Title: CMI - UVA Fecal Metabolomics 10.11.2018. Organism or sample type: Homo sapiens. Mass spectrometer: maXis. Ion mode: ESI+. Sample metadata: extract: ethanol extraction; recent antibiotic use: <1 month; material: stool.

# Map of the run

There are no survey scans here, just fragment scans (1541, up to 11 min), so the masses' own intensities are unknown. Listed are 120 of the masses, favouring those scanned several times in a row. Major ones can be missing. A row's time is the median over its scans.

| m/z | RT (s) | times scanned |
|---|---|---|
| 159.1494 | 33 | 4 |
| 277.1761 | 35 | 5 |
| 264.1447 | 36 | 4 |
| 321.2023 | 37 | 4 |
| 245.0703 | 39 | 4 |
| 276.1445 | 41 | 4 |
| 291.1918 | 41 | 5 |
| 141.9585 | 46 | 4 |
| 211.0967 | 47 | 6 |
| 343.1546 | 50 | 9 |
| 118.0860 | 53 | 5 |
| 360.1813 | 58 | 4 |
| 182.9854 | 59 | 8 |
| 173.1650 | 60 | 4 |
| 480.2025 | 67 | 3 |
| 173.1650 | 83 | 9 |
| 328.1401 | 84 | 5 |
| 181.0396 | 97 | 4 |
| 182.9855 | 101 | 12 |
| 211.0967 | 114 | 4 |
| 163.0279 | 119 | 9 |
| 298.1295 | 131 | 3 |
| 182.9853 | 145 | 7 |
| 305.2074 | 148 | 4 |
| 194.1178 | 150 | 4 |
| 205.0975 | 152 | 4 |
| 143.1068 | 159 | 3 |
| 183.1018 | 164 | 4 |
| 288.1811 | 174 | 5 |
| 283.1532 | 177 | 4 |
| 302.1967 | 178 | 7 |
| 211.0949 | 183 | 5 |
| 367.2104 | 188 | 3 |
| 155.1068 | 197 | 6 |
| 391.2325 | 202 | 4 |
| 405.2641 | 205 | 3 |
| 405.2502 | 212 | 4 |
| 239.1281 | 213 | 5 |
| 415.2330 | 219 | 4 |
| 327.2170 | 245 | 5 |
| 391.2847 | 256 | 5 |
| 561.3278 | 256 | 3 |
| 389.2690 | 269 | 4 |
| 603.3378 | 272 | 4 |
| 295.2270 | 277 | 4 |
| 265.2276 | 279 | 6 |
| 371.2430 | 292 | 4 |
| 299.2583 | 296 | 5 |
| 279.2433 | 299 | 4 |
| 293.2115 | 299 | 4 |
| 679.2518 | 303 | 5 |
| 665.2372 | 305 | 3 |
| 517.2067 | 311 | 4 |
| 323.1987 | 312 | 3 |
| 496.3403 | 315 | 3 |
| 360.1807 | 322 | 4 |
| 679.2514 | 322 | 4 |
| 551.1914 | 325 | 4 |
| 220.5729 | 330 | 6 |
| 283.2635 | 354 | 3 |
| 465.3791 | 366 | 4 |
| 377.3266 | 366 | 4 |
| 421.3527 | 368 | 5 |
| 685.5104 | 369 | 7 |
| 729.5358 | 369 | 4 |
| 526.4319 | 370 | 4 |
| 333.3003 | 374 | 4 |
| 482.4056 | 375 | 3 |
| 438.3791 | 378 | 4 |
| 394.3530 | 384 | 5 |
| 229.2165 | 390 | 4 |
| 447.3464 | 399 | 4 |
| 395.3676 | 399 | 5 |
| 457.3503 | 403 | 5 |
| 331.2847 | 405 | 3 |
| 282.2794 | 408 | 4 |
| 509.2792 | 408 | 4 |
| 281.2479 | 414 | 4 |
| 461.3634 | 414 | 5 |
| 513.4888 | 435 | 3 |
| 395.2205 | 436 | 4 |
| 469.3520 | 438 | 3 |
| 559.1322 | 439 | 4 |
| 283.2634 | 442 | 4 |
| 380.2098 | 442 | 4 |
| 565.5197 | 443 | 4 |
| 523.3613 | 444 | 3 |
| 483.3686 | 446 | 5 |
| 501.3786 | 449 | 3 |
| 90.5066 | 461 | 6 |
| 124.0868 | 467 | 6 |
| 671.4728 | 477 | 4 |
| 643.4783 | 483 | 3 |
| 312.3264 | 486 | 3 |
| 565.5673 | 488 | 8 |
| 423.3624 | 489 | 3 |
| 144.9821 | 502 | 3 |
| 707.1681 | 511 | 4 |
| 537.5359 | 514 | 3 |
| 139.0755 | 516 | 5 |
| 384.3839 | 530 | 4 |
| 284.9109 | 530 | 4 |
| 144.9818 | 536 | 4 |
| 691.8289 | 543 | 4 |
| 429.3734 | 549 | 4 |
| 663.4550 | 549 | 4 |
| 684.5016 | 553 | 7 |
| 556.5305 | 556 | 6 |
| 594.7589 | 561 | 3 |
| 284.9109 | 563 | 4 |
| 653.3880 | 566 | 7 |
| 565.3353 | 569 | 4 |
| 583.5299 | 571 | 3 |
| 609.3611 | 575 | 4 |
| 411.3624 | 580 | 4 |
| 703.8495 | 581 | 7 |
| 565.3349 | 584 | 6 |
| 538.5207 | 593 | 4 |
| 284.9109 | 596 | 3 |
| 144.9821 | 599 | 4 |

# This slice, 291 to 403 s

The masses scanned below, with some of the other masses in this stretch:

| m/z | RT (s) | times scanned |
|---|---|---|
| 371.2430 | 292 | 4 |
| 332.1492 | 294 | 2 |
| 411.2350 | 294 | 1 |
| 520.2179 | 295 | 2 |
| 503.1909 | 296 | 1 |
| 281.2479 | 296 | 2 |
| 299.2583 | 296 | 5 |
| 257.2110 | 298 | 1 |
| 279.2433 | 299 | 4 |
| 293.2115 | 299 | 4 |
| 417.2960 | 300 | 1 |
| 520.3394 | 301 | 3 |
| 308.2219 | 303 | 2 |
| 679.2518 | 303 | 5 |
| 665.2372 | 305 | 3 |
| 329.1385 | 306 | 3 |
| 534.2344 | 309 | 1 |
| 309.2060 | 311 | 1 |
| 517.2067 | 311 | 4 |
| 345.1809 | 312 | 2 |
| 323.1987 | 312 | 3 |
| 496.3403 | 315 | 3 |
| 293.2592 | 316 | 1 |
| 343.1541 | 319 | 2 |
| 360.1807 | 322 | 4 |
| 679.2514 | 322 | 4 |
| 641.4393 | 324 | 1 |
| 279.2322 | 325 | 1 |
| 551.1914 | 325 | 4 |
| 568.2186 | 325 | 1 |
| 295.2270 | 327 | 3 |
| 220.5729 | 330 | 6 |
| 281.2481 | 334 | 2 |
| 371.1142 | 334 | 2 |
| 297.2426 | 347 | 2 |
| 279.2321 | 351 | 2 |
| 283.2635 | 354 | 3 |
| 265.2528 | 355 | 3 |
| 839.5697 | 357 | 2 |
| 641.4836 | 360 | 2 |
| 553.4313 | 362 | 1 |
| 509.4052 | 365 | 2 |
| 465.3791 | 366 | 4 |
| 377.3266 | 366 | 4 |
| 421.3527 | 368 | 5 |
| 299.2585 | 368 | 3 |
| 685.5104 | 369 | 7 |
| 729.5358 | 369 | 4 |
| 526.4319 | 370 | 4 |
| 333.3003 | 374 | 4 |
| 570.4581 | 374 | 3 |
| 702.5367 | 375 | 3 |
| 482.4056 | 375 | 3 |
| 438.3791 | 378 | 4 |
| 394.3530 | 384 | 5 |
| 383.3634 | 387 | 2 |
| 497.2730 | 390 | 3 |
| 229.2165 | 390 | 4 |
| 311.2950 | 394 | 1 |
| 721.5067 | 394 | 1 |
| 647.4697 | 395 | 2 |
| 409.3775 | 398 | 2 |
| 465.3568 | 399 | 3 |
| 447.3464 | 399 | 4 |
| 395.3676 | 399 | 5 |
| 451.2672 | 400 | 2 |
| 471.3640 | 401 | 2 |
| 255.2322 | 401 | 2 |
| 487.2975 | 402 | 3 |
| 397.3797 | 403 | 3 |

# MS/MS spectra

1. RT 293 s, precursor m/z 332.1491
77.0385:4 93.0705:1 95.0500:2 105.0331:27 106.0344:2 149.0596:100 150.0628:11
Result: Best structure, with high confidence: Diethylene glycol dibenzoate, O=C(OCCOCCOC(=O)c1ccccc1)c1ccccc1 (C18H18O5, [M+NH4]+). Confidence 0.97. Class: Benzene and substituted derivatives.
Chance of each structure for C18H18O5 [M+NH4]+: Diethylene glycol dibenzoate, O=C(OCCOCCOC(=O)c1ccccc1)c1ccccc1: 0.97; not listed: 0.03
Peak formulas, by exact mass: m/z 149.0596 C9H9O2+ (*CCOC(=O)c1ccccc1); m/z 105.0331 C7H5O+ benzoyl

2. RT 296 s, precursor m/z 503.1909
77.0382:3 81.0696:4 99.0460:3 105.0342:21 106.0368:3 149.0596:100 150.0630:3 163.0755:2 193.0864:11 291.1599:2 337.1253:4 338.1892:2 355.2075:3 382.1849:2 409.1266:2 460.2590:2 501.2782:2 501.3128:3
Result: Ion C26H31O10+, likely [M+H]+ of C26H30O10; structure open. Confidence 0.93.
Chance of each structure for C26H30O10 [M+H]+: O=C(CCC(=O)OCCOCCOC(=O)c1ccccc1)OCCOCCOC(=O)c1ccccc1 (in silico): 0.22; not listed: 0.78
Peak formulas, by exact mass: m/z 193.0864 C11H13O3+; m/z 149.0596 C9H9O2+; m/z 105.0342 C7H5O+

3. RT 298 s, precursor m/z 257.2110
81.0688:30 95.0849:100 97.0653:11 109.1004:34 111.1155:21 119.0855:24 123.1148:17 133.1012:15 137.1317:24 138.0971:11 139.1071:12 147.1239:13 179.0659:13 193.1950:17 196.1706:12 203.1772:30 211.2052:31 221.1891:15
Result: The ion is C15H29O3+. Confidence 0.93.
Peak formulas, by exact mass: m/z 221.1891 C15H25O+ loss of 2 H2O; m/z 211.2052 C14H27O+ loss of CH2O2; m/z 193.1950 C14H25+ loss of CH2O2 + H2O; m/z 137.1317 C10H17+; m/z 133.1012 C10H13+; m/z 119.0855 C9H11+; m/z 109.1004 C8H13+; m/z 97.0653 C6H9O+; m/z 95.0849 C7H11+; m/z 81.0688 C6H9+

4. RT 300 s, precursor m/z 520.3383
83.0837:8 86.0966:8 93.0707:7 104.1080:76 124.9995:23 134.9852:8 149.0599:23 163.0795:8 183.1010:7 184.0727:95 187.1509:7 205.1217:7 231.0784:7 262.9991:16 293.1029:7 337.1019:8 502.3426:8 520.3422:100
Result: Level 3: LPC 18:2 | C26H50NO7P | [M+H]+.
Peak formulas, by exact mass: m/z 520.3422 C26H51NO7P+ (precursor); m/z 231.0784 C10H16O4P+; m/z 205.1217 C13H17O2+; m/z 184.0727 C5H15NO4P+; m/z 183.1010 C10H15O3+; m/z 149.0599 C9H9O2+; m/z 124.9995 C2H6O4P+; m/z 93.0707 C7H9+; m/z 86.0966 C5H12N+

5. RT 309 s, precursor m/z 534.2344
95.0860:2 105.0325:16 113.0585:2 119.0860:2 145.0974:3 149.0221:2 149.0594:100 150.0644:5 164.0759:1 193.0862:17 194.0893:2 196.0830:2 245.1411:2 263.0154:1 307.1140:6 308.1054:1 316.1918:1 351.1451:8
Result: Ion C27H36NO10+, likely [M+NH4]+ of C27H32O10; structure open. Confidence 0.94. Class: Benzene and substituted derivatives.
Chance of each structure for C27H32O10 [M+NH4]+: O=C(CCCC(=O)OCCOCCOC(=O)c1ccccc1)OCCOCCOC(=O)c1ccccc1 (in silico): 0.20; not listed: 0.80
Peak formulas, by exact mass: m/z 193.0862 C11H13O3+; m/z 149.0594 C9H9O2+; m/z 105.0325 C7H5O+

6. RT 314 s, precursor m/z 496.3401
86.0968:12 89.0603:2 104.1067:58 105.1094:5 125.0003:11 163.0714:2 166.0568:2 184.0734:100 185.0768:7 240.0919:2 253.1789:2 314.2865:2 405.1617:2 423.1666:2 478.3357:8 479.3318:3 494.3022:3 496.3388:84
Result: [M+H]+ of LPC 16:0, C24H50NO7P (rule-based lipid annotation).
Peak formulas, by exact mass: m/z 496.3388 C24H51NO7P+ (precursor); m/z 184.0734 C5H15NO4P+; m/z 125.0003 C2H6O4P+; m/z 104.1067 C5H14NO+; m/z 86.0968 C5H12N+

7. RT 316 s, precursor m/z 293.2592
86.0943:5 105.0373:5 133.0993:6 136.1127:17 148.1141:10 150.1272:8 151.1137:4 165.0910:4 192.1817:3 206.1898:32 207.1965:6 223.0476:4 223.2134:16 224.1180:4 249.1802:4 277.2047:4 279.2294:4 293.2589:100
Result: By mass alone: 150.1272 C10H16N+.

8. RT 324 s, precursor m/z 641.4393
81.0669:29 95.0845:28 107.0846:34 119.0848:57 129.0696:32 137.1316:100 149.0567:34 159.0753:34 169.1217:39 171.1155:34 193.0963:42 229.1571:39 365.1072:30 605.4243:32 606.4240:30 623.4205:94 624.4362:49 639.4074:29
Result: Best ion formula, uncertain: C37H62NaO7+.

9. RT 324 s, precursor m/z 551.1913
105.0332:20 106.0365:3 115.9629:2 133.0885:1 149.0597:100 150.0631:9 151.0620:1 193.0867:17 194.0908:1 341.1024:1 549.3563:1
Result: The ion is C30H31O10+. Confidence 0.99.
Peak formulas, by exact mass: m/z 149.0597 C9H9O2+; m/z 105.0332 C7H5O+

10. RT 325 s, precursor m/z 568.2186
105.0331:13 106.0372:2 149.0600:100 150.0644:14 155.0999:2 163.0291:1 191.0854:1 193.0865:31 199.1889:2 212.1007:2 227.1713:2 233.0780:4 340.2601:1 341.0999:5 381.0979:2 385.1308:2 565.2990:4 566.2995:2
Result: Ion C30H34NO10+, likely [M+NH4]+ of C30H30O10; structure open. Confidence 0.96.
Chance of each structure for C30H30O10 [M+NH4]+: O=C(OCCOCCOC(=O)c1ccccc1C(=O)OCCOCCOC(=O)c1ccccc1)c1ccccc1 (in silico): 0.19; not listed: 0.81
Peak formulas, by exact mass: m/z 193.0865 C11H13O3+; m/z 149.0600 C9H9O2+; m/z 105.0331 C7H5O+

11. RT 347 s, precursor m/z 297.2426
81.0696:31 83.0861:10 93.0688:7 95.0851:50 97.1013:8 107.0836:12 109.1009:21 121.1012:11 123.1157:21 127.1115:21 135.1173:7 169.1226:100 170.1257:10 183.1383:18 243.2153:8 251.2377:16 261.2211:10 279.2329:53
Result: The ion is C18H33O3+. Confidence 1.00.
Peak formulas, by exact mass: m/z 261.2211 C18H29O+ loss of 2 H2O; m/z 183.1383 C11H19O2+; m/z 169.1226 C10H17O2+; m/z 135.1173 C10H15+; m/z 127.1115 C8H15O+; m/z 123.1157 C9H15+; m/z 121.1012 C9H13+; m/z 109.1009 C8H13+; m/z 97.1013 C7H13+; m/z 95.0851 C7H11+; m/z 93.0688 C7H9+; m/z 83.0861 C6H11+; m/z 81.0696 C6H9+

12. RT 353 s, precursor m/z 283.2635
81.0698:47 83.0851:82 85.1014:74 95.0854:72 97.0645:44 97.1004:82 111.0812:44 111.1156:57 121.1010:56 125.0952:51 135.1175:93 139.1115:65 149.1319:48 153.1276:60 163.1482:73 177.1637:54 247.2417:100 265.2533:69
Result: The ion is C18H35O2+. Confidence 1.00.
Peak formulas, by exact mass: m/z 247.2417 C18H31+ loss of 2 H2O; m/z 153.1276 C10H17O+; m/z 149.1319 C11H17+; m/z 139.1115 C9H15O+; m/z 135.1175 C10H15+; m/z 125.0952 C8H13O+; m/z 121.1010 C9H13+; m/z 111.0812 C7H11O+; m/z 97.1004 C7H13+; m/z 97.0645 C6H9O+; m/z 95.0854 C7H11+; m/z 85.1014 C6H13+; m/z 83.0851 C6H11+; m/z 81.0698 C6H9+

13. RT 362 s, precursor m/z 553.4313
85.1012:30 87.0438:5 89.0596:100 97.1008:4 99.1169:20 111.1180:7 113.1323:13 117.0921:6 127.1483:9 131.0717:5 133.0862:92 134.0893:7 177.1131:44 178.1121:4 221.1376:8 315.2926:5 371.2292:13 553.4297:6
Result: Ion C29H61O9+, likely [M+H]+ of C29H60O9; structure open. Confidence 0.96. Class: Organooxygen compounds.
Chance of each structure for C29H60O9 [M+H]+: CCCCCCCCCCCCCOCCOCCOCCOCCOCCOCCOCCOCCO: 0.36; CC(C)CCCCCCCCCCOCCOCCOCCOCCOCCOCCOCCOCCO: 0.05; not listed: 0.59
Peak formulas, by exact mass: m/z 553.4297 C29H61O9+ (precursor); m/z 221.1376 C10H21O5+; m/z 133.0862 C6H13O3+; m/z 127.1483 C9H19+; m/z 113.1323 C8H17+; m/z 99.1169 C7H15+; m/z 97.1008 C7H13+; m/z 89.0596 C4H9O2+; m/z 87.0438 C4H7O2+; m/z 85.1012 C6H13+

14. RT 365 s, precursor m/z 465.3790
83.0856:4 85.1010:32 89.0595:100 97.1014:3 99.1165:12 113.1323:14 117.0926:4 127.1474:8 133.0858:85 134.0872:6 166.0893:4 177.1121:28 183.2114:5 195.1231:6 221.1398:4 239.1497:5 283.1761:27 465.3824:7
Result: Ion C25H53O7+, likely [M+H]+ of C25H52O7; structure open. Confidence 0.98. Class: Organooxygen compounds.
Peak formulas, by exact mass: m/z 465.3824 C25H53O7+ (precursor); m/z 195.1231 C8H19O5+; m/z 183.2114 C13H27+; m/z 127.1474 C9H19+; m/z 113.1323 C8H17+; m/z 99.1165 C7H15+; m/z 85.1010 C6H13+

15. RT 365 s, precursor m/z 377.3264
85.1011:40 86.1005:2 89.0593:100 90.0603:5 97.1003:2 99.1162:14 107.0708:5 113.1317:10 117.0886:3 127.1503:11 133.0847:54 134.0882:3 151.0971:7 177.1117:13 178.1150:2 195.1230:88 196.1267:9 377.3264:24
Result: Ion C21H45O5+, likely [M+H]+ of C21H44O5; structure open. Confidence 1.00. Class: Organooxygen compounds.
Chance of each structure for C21H44O5 [M+H]+: 2-[2-[2-(2-tridecoxyethoxy)ethoxy]ethoxy]ethanol, CCCCCCCCCCCCCOCCOCCOCCOCCO: 0.43; 2-[2-[2-[2-(11-methyldodecoxy)ethoxy]ethoxy]ethoxy]ethanol, CC(C)CCCCCCCCCCOCCOCCOCCOCCO: 0.05; not listed: 0.52
Peak formulas, by exact mass: m/z 377.3264 C21H45O5+ (precursor); m/z 195.1230 C8H19O5+; m/z 151.0971 C6H15O4+; m/z 113.1317 C8H17+; m/z 107.0708 C4H11O3+; m/z 99.1162 C7H15+; m/z 85.1011 C6H13+

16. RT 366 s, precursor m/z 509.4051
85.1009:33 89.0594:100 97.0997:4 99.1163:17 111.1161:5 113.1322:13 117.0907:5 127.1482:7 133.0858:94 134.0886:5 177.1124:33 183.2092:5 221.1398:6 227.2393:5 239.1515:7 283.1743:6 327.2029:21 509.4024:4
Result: Ion C27H57O8+, likely [M+H]+ of C27H56O8; structure open. Confidence 0.98. Class: Organooxygen compounds.
Chance of each structure for C27H56O8 [M+H]+: CCCCCCCCCCCCCOCCOCCOCCOCCOCCOCCOCCO: 0.13; CC(C)CCCCCCCCCCOCCOCCOCCOCCOCCOCCOCCO: 0.09; not listed: 0.78
Peak formulas, by exact mass: m/z 509.4024 C27H57O8+ (precursor); m/z 283.1743 C12H27O7+; m/z 127.1482 C9H19+; m/z 117.0907 C6H13O2+; m/z 113.1322 C8H17+; m/z 111.1161 C8H15+; m/z 99.1163 C7H15+; m/z 85.1009 C6H13+

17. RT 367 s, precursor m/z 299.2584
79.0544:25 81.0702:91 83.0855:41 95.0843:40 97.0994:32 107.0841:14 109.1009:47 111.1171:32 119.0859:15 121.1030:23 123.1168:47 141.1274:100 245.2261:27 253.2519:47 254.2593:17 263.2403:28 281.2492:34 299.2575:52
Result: The ion is C18H35O3+. Confidence 1.00.
Peak formulas, by exact mass: m/z 299.2575 C18H35O3+ (precursor); m/z 253.2519 C17H33O+ loss of CH2O2; m/z 245.2261 C18H29+ loss of 3 H2O; m/z 141.1274 C9H17O+; m/z 123.1168 C9H15+; m/z 119.0859 C9H11+; m/z 111.1171 C8H15+; m/z 109.1009 C8H13+; m/z 83.0855 C6H11+; m/z 81.0702 C6H9+; m/z 79.0544 C6H7+

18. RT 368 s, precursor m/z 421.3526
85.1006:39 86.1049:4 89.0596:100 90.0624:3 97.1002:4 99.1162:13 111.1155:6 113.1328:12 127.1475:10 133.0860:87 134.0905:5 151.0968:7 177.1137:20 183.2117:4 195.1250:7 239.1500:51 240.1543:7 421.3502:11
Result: Ion C23H49O6+, likely [M+H]+ of C23H48O6; structure open. Confidence 0.95. Class: Organooxygen compounds.
Chance of each structure for C23H48O6 [M+H]+: 2-[2-[2-[2-(2-tridecoxyethoxy)ethoxy]ethoxy]ethoxy]ethanol, CCCCCCCCCCCCCOCCOCCOCCOCCOCCO: 0.46; CC(C)CC(C)CC(C)CC(C)COCCOCCOCCOCCOCCO: 0.04; CC(C)CC(C)CCCC(C)CCOCCOCCOCCOCCOCCO: 0.03; not listed: 0.47
Peak formulas, by exact mass: m/z 421.3502 C23H49O6+ (precursor); m/z 151.0968 C6H15O4+; m/z 127.1475 C9H19+; m/z 113.1328 C8H17+; m/z 99.1162 C7H15+; m/z 85.1006 C6H13+

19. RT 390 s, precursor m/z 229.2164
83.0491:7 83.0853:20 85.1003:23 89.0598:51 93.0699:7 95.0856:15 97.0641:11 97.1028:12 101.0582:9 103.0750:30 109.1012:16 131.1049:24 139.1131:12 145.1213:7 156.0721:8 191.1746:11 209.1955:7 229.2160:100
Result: The ion is C14H29O2+. Confidence 1.00.
Chance of each structure for C14H28O2 [M+H]+: Ethyl dodecanoate, CCCCCCCCCCCC(=O)OCC: 0.10; Myristic acid, CCCCCCCCCCCCCC(=O)O: 0.05; not listed: 0.85
Peak formulas, by exact mass: m/z 229.2160 C14H29O2+ (precursor); m/z 145.1213 C8H17O2+ loss of C6H12; m/z 109.1012 C8H13+; m/z 103.0750 C5H11O2+; m/z 97.0641 C6H9O+; m/z 95.0856 C7H11+; m/z 93.0699 C7H9+; m/z 85.1003 C6H13+; m/z 83.0853 C6H11+; m/z 83.0491 C5H7O+

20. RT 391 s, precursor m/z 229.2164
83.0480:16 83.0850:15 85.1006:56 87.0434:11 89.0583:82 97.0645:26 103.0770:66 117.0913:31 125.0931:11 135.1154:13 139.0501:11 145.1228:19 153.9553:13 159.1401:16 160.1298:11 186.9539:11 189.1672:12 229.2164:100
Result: The ion is C14H29O2+.

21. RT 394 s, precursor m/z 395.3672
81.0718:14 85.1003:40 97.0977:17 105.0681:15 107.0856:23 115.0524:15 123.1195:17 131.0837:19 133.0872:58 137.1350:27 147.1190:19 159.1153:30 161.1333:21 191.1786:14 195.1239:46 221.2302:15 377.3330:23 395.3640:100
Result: By mass alone: 107.0856 C8H11+.

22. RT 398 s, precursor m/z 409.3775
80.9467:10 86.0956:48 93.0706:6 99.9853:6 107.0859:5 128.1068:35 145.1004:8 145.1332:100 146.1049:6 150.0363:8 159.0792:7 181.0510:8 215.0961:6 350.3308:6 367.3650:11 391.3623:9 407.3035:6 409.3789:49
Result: Losses from the precursor: C2H2O to 367.3650. By mass alone: 145.1332 C7H17N2O+, 128.1068 C7H14NO+.

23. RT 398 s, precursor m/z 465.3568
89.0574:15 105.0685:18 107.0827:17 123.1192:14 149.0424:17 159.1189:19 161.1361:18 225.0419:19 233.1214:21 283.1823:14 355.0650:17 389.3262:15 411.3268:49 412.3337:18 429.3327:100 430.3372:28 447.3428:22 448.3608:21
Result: The ion is C28H49O5+. This scan alone may not settle the call. Much of the strong signal is not assigned to this ion.

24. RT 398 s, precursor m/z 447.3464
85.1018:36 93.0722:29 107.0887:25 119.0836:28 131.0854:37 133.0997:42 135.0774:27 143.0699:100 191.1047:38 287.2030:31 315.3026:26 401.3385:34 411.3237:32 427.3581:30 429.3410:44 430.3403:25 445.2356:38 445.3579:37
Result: Best ion formula, uncertain: C28H47O4+. This scan alone may not settle the call. Much of the strong signal is not assigned to this ion.

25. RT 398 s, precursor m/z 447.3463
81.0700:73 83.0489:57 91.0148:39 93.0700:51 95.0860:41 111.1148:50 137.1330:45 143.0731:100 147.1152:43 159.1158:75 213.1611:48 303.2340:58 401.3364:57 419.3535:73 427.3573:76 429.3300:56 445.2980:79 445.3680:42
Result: Best ion formula, uncertain: C28H47O4+. This scan alone may not settle the call. Much of the strong signal is not assigned to this ion.

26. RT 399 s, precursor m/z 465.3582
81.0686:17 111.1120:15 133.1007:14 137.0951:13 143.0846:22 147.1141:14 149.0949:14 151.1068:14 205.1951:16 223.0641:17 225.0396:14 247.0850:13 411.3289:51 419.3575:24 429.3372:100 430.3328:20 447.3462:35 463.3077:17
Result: The ion is C28H49O5+.

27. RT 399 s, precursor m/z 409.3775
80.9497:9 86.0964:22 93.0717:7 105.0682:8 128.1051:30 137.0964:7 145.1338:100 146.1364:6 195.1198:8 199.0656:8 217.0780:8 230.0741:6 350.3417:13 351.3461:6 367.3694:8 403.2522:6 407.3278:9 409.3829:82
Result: By mass alone: 145.1338 C7H17N2O+, 137.0964 C9H13O+, 86.0964 C5H12N+. Commonly read as 86.0964 (leucine or isoleucine immonium), though other structures fit.

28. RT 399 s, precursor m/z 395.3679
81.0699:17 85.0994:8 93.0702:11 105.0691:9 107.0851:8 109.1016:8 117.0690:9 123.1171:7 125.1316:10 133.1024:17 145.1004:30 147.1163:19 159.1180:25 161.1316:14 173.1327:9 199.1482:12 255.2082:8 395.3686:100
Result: Best ion formula, uncertain: C29H47+. Confidence 0.88. Class: Steroids and steroid derivatives.
Chance of each structure: Ikshusterol, CCC(CCC(C)C1CCC2C3C(O)C=C4CC(O)CCC4(C)C3CCC12C)C(C)C as [M+H-2H2O]+: 0.19; Stigmast-4-ene-3,6-diol, CCC(CCC(C)C1CCC2C3CC(O)C4=CC(O)CCC4(C)C3CCC12C)C(C)C as [M+H-2H2O]+: 0.04; CCC(CCC(C)C1CCC2C3C=CC4=CC=CCC4(C)C3CCC12C)C(C)C as [M+H]+: 0.04; not listed: 0.73
Peak formulas, by exact mass: m/z 395.3686 C29H47+ (precursor); m/z 199.1482 C15H19+; m/z 173.1327 C13H17+; m/z 161.1316 C12H17+; m/z 147.1163 C11H15+; m/z 145.1004 C11H13+; m/z 125.1316 C9H17+; m/z 123.1171 C9H15+; m/z 117.0690 C9H9+; m/z 109.1016 C8H13+; m/z 107.0851 C8H11+; m/z 105.0691 C8H9+; m/z 93.0702 C7H9+; m/z 81.0699 C6H9+

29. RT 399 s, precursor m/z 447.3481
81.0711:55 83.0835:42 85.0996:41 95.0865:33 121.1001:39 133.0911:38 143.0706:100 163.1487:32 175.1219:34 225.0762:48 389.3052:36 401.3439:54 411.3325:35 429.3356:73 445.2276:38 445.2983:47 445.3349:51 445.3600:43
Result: Best ion formula, uncertain: C28H47O4+. Much of the strong signal is not assigned to this ion.

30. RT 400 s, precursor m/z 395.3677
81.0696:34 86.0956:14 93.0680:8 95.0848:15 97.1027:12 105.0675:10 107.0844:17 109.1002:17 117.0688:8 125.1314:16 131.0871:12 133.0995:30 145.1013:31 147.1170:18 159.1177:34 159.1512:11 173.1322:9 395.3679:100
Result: By mass alone: 173.1322 C13H17+, 147.1170 C11H15+, 145.1013 C11H13+, 81.0696 C6H9+.

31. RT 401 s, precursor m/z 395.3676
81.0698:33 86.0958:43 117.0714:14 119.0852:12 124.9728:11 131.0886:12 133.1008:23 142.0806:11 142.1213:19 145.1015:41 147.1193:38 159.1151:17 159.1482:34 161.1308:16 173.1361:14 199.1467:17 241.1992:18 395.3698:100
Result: By mass alone: 145.1015 C11H13+, 133.1008 C10H13+, 119.0852 C9H11+, 86.0958 C5H12N+, 81.0698 C6H9+. Commonly read as 86.0958 (leucine or isoleucine immonium), though other structures fit.

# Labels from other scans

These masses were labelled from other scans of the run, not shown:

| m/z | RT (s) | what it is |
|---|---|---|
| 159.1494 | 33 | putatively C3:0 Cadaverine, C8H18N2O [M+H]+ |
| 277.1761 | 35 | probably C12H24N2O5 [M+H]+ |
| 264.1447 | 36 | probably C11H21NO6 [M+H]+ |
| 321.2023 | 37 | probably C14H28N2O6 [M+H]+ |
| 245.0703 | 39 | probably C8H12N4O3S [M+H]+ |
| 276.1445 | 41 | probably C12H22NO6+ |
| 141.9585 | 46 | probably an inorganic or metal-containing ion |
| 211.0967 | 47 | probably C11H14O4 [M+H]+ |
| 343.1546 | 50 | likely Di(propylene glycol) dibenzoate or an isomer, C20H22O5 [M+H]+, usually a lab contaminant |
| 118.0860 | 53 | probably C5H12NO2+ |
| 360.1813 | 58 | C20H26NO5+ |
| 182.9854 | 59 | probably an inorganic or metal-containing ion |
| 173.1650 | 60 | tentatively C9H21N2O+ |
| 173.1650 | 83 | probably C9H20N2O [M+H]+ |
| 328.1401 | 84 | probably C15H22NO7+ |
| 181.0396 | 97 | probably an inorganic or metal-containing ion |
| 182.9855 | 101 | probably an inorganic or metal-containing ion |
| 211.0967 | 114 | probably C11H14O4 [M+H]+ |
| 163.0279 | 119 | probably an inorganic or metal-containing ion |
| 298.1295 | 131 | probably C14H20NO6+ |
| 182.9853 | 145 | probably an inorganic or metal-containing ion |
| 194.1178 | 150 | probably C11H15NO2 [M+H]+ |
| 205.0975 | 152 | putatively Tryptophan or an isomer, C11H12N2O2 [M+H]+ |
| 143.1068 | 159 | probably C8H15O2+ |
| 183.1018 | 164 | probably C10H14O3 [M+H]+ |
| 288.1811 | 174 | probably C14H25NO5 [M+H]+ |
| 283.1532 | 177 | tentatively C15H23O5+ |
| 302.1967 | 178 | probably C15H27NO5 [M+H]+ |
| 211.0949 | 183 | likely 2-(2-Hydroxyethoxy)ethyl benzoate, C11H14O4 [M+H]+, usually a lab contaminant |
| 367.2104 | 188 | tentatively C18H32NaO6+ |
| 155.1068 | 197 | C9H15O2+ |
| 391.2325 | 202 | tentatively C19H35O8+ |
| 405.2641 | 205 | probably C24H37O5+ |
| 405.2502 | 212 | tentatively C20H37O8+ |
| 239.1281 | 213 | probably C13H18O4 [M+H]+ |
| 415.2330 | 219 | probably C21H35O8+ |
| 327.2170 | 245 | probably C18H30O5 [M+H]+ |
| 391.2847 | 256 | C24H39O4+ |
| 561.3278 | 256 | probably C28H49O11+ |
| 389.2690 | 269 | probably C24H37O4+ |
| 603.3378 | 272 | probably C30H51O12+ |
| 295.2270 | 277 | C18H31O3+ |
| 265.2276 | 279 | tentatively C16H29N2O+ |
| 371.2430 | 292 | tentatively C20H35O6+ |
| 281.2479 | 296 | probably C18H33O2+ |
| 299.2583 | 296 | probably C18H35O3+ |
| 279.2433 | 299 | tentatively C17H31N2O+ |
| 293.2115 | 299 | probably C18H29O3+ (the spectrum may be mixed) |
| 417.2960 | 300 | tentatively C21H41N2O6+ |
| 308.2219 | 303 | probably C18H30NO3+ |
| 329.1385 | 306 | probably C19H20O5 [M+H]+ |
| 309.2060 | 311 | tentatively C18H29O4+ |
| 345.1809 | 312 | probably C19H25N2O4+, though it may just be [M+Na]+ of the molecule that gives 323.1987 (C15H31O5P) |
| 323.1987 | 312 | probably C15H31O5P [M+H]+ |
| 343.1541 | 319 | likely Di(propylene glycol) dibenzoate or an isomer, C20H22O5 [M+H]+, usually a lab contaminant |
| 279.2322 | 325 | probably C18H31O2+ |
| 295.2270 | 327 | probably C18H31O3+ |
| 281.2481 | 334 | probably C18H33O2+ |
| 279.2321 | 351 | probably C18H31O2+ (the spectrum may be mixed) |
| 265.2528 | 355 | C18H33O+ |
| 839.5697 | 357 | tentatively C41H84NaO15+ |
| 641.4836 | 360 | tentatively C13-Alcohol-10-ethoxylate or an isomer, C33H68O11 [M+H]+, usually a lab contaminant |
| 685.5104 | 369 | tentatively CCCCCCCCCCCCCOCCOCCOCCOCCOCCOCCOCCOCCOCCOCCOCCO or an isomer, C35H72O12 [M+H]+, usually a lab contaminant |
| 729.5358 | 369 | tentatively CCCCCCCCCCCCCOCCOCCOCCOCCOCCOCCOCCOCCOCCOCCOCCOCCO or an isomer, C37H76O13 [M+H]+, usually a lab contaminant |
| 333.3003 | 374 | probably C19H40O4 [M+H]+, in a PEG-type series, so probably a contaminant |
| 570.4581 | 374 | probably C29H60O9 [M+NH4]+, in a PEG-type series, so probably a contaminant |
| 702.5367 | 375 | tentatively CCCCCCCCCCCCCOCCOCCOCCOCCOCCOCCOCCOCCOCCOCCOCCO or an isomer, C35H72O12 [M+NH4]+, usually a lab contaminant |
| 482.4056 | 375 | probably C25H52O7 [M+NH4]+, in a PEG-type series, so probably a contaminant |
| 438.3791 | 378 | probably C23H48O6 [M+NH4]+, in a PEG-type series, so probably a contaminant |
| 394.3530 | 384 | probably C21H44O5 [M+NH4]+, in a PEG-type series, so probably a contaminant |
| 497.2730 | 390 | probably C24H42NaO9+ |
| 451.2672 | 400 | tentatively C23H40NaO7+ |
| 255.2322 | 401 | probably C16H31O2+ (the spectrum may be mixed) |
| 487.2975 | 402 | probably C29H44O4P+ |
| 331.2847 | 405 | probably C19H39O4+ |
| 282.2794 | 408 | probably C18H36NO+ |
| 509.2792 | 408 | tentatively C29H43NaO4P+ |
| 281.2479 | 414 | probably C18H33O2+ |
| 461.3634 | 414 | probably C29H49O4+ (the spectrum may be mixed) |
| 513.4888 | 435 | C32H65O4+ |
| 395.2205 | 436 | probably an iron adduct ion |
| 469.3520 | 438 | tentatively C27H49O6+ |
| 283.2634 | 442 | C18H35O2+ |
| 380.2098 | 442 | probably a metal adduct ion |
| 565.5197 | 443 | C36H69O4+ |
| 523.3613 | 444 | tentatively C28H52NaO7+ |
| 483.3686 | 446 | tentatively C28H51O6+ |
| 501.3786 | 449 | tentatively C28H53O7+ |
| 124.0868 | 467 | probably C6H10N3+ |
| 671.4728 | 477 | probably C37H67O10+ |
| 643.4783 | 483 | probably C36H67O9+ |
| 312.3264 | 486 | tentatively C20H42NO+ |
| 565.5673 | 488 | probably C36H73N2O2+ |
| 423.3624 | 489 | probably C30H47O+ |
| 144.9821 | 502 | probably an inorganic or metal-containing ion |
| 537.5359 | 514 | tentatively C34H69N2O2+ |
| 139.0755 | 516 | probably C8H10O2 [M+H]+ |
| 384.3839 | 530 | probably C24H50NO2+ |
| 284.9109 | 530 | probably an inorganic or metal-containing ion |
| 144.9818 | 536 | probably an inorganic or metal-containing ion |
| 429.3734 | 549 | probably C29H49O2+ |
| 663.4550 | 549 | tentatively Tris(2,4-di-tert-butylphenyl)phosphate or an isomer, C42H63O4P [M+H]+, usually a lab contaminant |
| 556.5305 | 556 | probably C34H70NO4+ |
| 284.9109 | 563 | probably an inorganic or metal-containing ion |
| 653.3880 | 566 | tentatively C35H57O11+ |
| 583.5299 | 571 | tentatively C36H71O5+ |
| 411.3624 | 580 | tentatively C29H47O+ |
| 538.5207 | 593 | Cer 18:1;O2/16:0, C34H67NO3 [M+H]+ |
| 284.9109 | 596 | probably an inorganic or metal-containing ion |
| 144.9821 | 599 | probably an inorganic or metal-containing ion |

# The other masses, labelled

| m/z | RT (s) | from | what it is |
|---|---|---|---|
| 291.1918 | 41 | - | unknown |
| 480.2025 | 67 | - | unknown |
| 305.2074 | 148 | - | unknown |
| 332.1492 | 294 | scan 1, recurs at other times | Diethylene glycol dibenzoate, C18H18O5 [M+NH4]+, usually a lab contaminant (perhaps background, or a peak's tail) |
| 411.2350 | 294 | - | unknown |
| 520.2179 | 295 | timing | probably [M+NH4]+ of the molecule that gives 503.1909 (C26H30O10) |
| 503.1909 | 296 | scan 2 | probably C26H30O10 [M+H]+ |
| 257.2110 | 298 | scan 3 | C15H29O3+ |
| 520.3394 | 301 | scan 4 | LPC 18:2, C26H50NO7P [M+H]+ |
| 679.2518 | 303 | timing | probably [2M+Na]+ of the molecule that gives 329.1385 (C19H20O5) |
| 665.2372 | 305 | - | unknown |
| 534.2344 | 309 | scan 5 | probably C27H32O10 [M+NH4]+ |
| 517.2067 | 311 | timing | probably [M+H]+ of the molecule that gives 534.2344 (C27H32O10) |
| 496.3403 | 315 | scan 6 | LPC 16:0, C24H50NO7P [M+H]+ |
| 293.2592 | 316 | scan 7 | unknown |
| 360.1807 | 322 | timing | probably [M+NH4]+ of the molecule that gives 343.1541 (likely Di(propylene glycol) dibenzoate or an isomer), usually a lab contaminant |
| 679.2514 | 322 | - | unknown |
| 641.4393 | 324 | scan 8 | tentatively C37H62NaO7+ |
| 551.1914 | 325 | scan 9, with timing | probably [M+H]+ of the molecule that gives 568.2186 (C30H30O10) |
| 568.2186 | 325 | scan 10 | probably C30H30O10 [M+NH4]+ |
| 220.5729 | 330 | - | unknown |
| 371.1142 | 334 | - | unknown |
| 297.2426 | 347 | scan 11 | C18H33O3+ |
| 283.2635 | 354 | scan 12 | C18H35O2+ |
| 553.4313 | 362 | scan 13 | probably C29H60O9 [M+H]+, in a PEG-type series, so probably a contaminant |
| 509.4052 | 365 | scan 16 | probably C27H56O8 [M+H]+, in a PEG-type series, so probably a contaminant |
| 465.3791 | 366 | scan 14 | probably C25H52O7 [M+H]+, in a PEG-type series, so probably a contaminant |
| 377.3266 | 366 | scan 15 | probably C21H44O5 [M+H]+, in a PEG-type series, so probably a contaminant |
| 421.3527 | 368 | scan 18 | probably C23H48O6 [M+H]+, in a PEG-type series, so probably a contaminant |
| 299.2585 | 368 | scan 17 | C18H35O3+ |
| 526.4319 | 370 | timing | probably [M+NH4]+ of the molecule that gives 509.4052 (C27H56O8), in a PEG-type series, so probably a contaminant |
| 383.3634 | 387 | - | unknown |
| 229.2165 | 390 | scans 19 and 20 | C14H29O2+ |
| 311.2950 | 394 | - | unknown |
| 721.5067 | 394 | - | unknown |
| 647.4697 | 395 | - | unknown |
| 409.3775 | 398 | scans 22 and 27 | unknown |
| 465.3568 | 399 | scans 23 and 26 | probably C28H49O5+ (the spectrum may be mixed) |
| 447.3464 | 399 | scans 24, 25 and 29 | tentatively C28H47O4+ (the spectrum may be mixed) |
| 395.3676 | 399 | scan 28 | tentatively C29H47+ |
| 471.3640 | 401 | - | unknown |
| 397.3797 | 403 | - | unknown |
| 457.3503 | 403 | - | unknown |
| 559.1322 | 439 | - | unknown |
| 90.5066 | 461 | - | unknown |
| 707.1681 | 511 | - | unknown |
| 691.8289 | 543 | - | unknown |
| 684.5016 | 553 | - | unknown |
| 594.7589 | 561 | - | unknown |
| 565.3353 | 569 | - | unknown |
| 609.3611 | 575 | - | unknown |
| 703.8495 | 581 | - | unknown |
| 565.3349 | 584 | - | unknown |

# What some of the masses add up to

- At 296 s, 2 masses probably come from one molecule, C26H30O10: 503.1909 [M+H]+ and 520.2179 [M+NH4]+.
- At 306 s, 2 masses probably come from one molecule, C19H20O5: 329.1385 [M+H]+ and 679.2518 [2M+Na]+.
- At 309 s, 2 masses probably come from one molecule, C27H32O10: 534.2344 [M+NH4]+ and 517.2067 [M+H]+.
- At 319 s, 2 masses probably come from one molecule, likely Di(propylene glycol) dibenzoate or an isomer (C20H22O5), usually a lab contaminant: 343.1541 [M+H]+ and 360.1807 [M+NH4]+.
- At 325 s, 2 masses probably come from one molecule, C30H30O10: 568.2186 [M+NH4]+ and 551.1914 [M+H]+.
- At 365 s, 2 masses probably come from one molecule, C27H56O8, in a PEG-type series, so probably a contaminant: 509.4052 [M+H]+ and 526.4319 [M+NH4]+.